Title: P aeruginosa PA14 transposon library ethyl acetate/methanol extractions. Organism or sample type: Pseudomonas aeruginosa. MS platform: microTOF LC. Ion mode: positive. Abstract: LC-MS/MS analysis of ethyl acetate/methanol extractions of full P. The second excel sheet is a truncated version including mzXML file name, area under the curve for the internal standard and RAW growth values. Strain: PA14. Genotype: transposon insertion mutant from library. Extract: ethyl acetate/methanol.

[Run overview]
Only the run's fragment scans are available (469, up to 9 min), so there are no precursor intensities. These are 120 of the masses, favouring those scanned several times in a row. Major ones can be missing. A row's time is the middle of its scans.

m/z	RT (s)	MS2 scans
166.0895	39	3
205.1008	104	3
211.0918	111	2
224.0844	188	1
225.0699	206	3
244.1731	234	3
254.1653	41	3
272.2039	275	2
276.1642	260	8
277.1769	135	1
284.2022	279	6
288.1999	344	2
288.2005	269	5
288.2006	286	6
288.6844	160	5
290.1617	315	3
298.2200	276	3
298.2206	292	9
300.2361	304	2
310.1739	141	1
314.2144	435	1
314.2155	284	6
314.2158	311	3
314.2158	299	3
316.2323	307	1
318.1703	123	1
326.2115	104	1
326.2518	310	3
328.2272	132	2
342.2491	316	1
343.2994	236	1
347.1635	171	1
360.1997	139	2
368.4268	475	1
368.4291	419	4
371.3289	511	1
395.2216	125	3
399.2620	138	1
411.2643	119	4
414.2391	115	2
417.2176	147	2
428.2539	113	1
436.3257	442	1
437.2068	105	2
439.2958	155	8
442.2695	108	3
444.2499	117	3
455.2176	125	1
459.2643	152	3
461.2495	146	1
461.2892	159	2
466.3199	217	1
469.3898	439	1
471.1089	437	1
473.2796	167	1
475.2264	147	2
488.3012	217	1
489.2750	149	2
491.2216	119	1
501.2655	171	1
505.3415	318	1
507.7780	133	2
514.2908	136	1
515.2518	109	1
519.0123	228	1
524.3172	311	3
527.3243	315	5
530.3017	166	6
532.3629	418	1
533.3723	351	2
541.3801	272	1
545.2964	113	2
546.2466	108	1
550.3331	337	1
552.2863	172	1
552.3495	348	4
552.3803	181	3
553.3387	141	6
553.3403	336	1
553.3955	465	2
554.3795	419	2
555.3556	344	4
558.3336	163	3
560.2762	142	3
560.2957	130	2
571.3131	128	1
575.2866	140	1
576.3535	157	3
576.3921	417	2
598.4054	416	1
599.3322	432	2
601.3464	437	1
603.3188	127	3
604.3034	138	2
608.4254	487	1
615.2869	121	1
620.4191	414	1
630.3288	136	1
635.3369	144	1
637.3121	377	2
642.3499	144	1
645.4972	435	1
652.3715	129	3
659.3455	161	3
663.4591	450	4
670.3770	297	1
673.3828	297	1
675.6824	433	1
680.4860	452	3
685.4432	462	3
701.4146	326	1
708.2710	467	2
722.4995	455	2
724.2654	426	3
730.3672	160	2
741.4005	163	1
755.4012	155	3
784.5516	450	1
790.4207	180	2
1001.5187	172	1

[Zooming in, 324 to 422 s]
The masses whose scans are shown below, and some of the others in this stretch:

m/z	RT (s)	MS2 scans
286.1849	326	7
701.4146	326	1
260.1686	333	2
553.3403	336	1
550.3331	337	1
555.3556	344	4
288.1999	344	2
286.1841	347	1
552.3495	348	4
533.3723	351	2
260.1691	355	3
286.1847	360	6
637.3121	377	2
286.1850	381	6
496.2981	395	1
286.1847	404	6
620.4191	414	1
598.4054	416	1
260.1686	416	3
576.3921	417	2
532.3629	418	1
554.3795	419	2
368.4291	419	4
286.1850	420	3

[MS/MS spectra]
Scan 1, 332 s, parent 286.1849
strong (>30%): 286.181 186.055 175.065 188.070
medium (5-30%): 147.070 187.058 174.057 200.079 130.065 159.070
C18H24NO2+; most likely C18H23NO2 as [M+H]+. No structure assigned.

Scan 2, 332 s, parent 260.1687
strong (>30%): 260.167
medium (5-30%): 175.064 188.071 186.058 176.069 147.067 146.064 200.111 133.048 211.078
Probably not a sample metabolite as such: calcium adduct ion, CaC15H26N+. A better scan would help confirm this. Confidence 0.67.

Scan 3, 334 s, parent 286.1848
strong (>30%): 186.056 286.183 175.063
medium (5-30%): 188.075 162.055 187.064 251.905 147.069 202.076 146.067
Probably not a sample metabolite as such: calcium adduct ion, CaC15H29NNa+. A better scan would help confirm this. Confidence 0.77.

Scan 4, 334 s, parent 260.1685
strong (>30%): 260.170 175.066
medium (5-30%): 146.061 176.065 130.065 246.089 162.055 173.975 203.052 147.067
Probably not a sample metabolite as such: calcium adduct ion, CaC15H26N+. A better scan would help confirm this. Confidence 0.69.

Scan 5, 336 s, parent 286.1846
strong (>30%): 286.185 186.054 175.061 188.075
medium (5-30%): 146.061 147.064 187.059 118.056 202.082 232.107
Probably not a sample metabolite as such: calcium adduct ion, CaC15H29NNa+. Confidence 0.79.

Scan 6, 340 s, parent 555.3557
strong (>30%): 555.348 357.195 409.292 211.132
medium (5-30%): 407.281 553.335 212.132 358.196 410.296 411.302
C28H52NaO9+; most likely C28H52O9 as [M+Na]+. No structure assigned. A better scan would help confirm this. Confidence 0.71.
Fragment ions:
- 357.195 C18H29O7+
- 407.281 C22H40NaO5+
- 409.292 C22H42NaO5+
- 555.348 precursor
Structure candidates for C28H52O9 [M+Na]+, most likely first:
- CCCCCCCCCC(CC(=O)O)OC(=O)CC(CCCCCCC)OC1OC(C)C(O)C(O)C1O (0.26)
- CCCCCCCCCC(CC(=O)OC(CCCCCCC)CC(=O)O)OC1OC(C)C(O)C(O)C1O (0.09)
- other (0.65)

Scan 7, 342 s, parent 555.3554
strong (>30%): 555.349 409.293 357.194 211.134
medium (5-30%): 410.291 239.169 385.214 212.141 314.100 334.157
[M+Na]+ of C28H52O9; a weak lead is CCCCCCCCCC(CC(=O)O)OC(=O)CC(CCCCCCC)OC1OC(C)C(O)C(O)C1O or something close to it. A better scan would help confirm this. Confidence 0.51.
Fragment ions:
- 211.134 C12H19O3+
- 357.194 C18H29O7+
- 409.293 C22H42NaO5+
- 555.349 precursor
Structure candidates for C28H52O9 [M+Na]+, most likely first:
- CCCCCCCCCC(CC(=O)O)OC(=O)CC(CCCCCCC)OC1OC(C)C(O)C(O)C1O (0.34)
- CCCCCCCCCC(CC(=O)OC(CCCCCCC)CC(=O)O)OC1OC(C)C(O)C(O)C1O (0.11)
- other (0.55)

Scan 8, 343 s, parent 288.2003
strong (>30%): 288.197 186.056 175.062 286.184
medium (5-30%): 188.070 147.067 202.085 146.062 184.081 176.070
Probably not a sample metabolite as such: calcium adduct ion, CaC17H30N+. Confidence 0.56.

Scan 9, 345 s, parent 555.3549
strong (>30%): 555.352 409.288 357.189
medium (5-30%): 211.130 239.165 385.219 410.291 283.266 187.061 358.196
[M+Na]+ of C28H52O9; a weak lead is CCCCCCCCCC(CC(=O)O)OC(=O)CC(CCCCCCC)OC1OC(C)C(O)C(O)C1O or something close to it. Confidence 0.51. Likely class: Fatty Acyls.
Fragment ions:
- 187.061 C8H11O5+
- 239.165 C14H23O3+
- 283.266 C18H35O2+
- 409.288 C22H42NaO5+
- 555.352 precursor
Structure candidates for C28H52O9 [M+Na]+, most likely first:
- CCCCCCCCCC(CC(=O)O)OC(=O)CC(CCCCCCC)OC1OC(C)C(O)C(O)C1O (0.41)
- CCCCCCCCCC(CC(=O)OC(CCCCCCC)CC(=O)O)OC1OC(C)C(O)C(O)C1O (0.14)
- other (0.45)

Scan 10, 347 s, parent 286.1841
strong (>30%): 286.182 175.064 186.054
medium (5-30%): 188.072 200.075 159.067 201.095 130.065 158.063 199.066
C18H24NO2+; most likely C18H23NO2 as [M+H]+. No structure assigned. A better scan would help confirm this. Confidence 0.71.
Fragment ions:
- 130.065 C9H8N+
- 186.054 C11H8NO2+
- 188.072 C11H10NO2+ (C7H14 lost)
- 286.182 precursor
Structure candidates for C18H23NO2 [M+H]+, most likely first:
- 1-hydroxy-2-(non-1-en-1-yl)quinolin-4-one, CCCCCCCC=Cc1cc(=O)c2ccccc2n1O (0.27)
- CCCCCCCC=Cc1[nH]c2ccccc2c(=O)c1O (in silico) (0.05)
- other (0.68)

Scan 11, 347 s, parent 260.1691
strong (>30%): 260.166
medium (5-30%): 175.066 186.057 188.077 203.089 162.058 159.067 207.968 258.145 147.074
Probably not a sample metabolite as such: calcium adduct ion, CaC15H26N+. A better scan would help confirm this. Confidence 0.70.

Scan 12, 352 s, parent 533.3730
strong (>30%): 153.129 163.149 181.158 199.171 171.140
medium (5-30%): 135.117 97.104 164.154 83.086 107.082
Composition C28H53O9+; not identified further. Confidence 0.98. Likely class: Fatty Acyls.
Fragment ions:
- 83.086 C6H11+
- 135.117 C10H15+
- 163.149 C12H19+
- 171.140 C10H19O2+
- 181.158 C12H21O+
- 199.171 C12H23O2+

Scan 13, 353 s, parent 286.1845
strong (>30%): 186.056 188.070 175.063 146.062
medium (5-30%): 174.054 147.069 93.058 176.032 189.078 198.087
Probably not a sample metabolite as such: calcium adduct ion, CaC17H28N+. Confidence 0.81.

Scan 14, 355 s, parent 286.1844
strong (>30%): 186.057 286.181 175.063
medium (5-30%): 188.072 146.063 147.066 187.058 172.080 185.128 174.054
Probably not a sample metabolite as such: calcium adduct ion, CaC17H28N+. Confidence 0.81.

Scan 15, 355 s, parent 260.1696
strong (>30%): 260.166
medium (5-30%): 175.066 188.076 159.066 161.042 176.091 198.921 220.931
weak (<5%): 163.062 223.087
Probably not a sample metabolite as such: calcium adduct ion, CaC15H26N+. A better scan would help confirm this. Confidence 0.64.

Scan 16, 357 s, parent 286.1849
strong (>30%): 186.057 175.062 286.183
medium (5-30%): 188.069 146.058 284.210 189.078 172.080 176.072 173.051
Probably not a sample metabolite as such: calcium adduct ion, CaC15H29NNa+. Confidence 0.79.

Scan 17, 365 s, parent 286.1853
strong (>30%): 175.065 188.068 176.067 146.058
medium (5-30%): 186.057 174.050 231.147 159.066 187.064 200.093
Probably not a sample metabolite as such: calcium adduct ion, CaC15H29NNa+. A better scan would help confirm this. Confidence 0.77.

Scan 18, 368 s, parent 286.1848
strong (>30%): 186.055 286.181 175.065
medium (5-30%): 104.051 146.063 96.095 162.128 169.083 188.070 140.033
Probably not a sample metabolite as such: calcium adduct ion, CaC15H29NNa+. Confidence 0.79.

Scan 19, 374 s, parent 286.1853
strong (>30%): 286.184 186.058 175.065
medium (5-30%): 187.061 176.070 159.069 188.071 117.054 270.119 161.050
Probably not a sample metabolite as such: calcium adduct ion, CaC15H29NNa+. A better scan would help confirm this. Confidence 0.69.

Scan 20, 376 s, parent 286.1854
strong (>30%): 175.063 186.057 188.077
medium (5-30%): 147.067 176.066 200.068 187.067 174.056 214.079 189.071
C18H24NO2+; most likely C18H23NO2 as [M+H]+. No structure assigned. Much of the strong signal is not assigned to this ion.

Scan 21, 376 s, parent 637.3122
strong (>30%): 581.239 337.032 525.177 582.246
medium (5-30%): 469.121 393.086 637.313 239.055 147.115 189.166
Tentatively CC(C)(C)c1ccc(OP2(=O)OCC3(CO2)COP(=O)(Oc2ccc(C(C)(C)C)cc2C(C)(C)C)OC3)c(C(C)(C)C)c1 (C33H50O8P2, [M+H]+). A better scan would help confirm this. Confidence 0.54.
Fragment ions:
- 147.115 C11H15+
- 189.166 C14H21+
- 393.086 C15H23O8P2+
- 469.121 C21H27O8P2+
- 525.177 C25H35O8P2+
- 581.239 C29H43O8P2+ (C4H8 lost)
Structure candidates for C33H50O8P2 [M+H]+, most likely first:
- CC(C)(C)c1ccc(OP2(=O)OCC3(CO2)COP(=O)(Oc2ccc(C(C)(C)C)cc2C(C)(C)C)OC3)c(C(C)(C)C)c1 (0.54)
- other (0.46)

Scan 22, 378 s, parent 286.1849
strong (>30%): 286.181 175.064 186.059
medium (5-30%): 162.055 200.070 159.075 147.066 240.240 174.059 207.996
Probably not a sample metabolite as such: calcium adduct ion, CaC15H29NNa+. A better scan would help confirm this. Confidence 0.65.

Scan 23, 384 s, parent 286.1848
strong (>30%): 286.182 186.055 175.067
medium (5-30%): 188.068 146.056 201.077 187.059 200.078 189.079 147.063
Probably not a sample metabolite as such: calcium adduct ion, CaC17H28N+. Confidence 0.81.

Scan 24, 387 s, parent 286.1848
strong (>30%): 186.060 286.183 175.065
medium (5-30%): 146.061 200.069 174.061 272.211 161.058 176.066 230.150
Probably not a sample metabolite as such: calcium adduct ion, CaC17H28N+. A better scan would help confirm this. Confidence 0.62.

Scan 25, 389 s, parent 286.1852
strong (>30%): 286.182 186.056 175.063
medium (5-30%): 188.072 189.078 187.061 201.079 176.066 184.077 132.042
Probably not a sample metabolite as such: calcium adduct ion, CaC15H29NNa+. A better scan would help confirm this. Confidence 0.66.

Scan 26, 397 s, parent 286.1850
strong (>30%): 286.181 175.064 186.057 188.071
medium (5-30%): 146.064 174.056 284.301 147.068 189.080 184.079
Probably not a sample metabolite as such: calcium adduct ion, CaC15H29NNa+. Confidence 0.79.

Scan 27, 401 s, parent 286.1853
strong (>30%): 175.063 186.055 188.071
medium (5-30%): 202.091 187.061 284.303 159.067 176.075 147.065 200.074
Probably not a sample metabolite as such: calcium adduct ion, CaC15H29NNa+. A better scan would help confirm this. Confidence 0.75.

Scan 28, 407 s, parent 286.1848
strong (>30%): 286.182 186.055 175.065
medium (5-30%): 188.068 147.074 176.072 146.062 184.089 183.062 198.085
Probably not a sample metabolite as such: calcium adduct ion, CaC17H28N+. Confidence 0.73.

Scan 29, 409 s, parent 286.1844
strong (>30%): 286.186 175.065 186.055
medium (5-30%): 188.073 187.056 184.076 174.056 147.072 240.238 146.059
Probably not a sample metabolite as such: calcium adduct ion, CaC17H28N+. Confidence 0.60.

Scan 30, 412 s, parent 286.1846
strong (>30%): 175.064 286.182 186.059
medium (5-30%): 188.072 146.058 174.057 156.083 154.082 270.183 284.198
Probably not a sample metabolite as such: calcium adduct ion, CaC15H29NNa+. Confidence 0.79.

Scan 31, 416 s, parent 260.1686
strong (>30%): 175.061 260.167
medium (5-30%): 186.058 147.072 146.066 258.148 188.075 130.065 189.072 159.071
Probably not a sample metabolite as such: calcium adduct ion, CaC15H26N+. A better scan would help confirm this. Confidence 0.68.

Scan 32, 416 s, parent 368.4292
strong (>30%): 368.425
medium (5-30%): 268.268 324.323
Ion formula probably C25H54N+. A better scan would help confirm this.

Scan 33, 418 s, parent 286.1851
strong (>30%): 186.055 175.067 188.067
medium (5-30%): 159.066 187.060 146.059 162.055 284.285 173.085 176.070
Probably not a sample metabolite as such: calcium adduct ion, CaC15H29NNa+. Confidence 0.79.

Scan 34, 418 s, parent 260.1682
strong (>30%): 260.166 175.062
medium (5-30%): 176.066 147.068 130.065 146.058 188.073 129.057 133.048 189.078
C16H22NO2+; most likely C16H21NO2 as [M+H]+. No structure assigned. Confidence 0.75.
Fragment ions:
- 130.065 C9H8N+
- 146.058 C9H8NO+
- 188.073 C11H10NO2+ (C5H12 lost)
- 260.166 precursor
Structure candidates for C16H21NO2 [M+H]+, most likely first:
- 2-heptyl-3-hydroxy-4(1H)-Quinolone, CCCCCCCc1nc2ccccc2c(O)c1O (0.25)
- other (0.75)

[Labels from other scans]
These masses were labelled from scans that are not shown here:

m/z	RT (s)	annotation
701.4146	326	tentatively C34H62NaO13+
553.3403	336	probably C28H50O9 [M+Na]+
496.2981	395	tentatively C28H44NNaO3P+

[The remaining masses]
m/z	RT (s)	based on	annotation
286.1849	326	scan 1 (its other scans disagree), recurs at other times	probably C18H23NO2 [M+H]+ (perhaps background, or a peak's tail)
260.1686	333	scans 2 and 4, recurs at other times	probably a calcium adduct ion (perhaps background, or a peak's tail)
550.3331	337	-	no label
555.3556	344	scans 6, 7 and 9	tentatively CCCCCCCCCC(CC(=O)O)OC(=O)CC(CCCCCCC)OC1OC(C)C(O)C(O)C1O or an isomer, C28H52O9 [M+Na]+
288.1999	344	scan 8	probably a calcium adduct ion
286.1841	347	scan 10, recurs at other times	probably C18H23NO2 [M+H]+ (perhaps background, or a peak's tail)
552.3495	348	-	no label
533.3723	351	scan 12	C28H53O9+
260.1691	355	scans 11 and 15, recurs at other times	probably a calcium adduct ion (perhaps background, or a peak's tail)
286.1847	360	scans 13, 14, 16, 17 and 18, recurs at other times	probably a calcium adduct ion (perhaps background, or a peak's tail)
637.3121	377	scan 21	tentatively CC(C)(C)c1ccc(OP2(=O)OCC3(CO2)COP(=O)(Oc2ccc(C(C)(C)C)cc2C(C)(C)C)OC3)c(C(C)(C)C)c1, C33H50O8P2 [M+H]+, usually a lab contaminant
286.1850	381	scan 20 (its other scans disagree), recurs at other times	probably C18H23NO2 [M+H]+ (the spectrum may be mixed) (perhaps background, or a peak's tail)
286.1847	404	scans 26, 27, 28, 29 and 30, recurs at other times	probably a calcium adduct ion (perhaps background, or a peak's tail)
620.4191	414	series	likely an ethoxylated polymer, one of a series 44.026 Da apart in neutral mass
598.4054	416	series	likely an ethoxylated polymer, one of a series 44.026 Da apart in neutral mass
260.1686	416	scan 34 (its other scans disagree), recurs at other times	probably C16H21NO2 [M+H]+ (perhaps background, or a peak's tail)
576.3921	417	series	likely an ethoxylated polymer, one of a series 44.026 Da apart in neutral mass
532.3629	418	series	likely an ethoxylated polymer, one of a series 44.026 Da apart in neutral mass
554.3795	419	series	likely an ethoxylated polymer, one of a series 44.026 Da apart in neutral mass
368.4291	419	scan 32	tentatively C25H54N+
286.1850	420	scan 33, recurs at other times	probably a calcium adduct ion (perhaps background, or a peak's tail)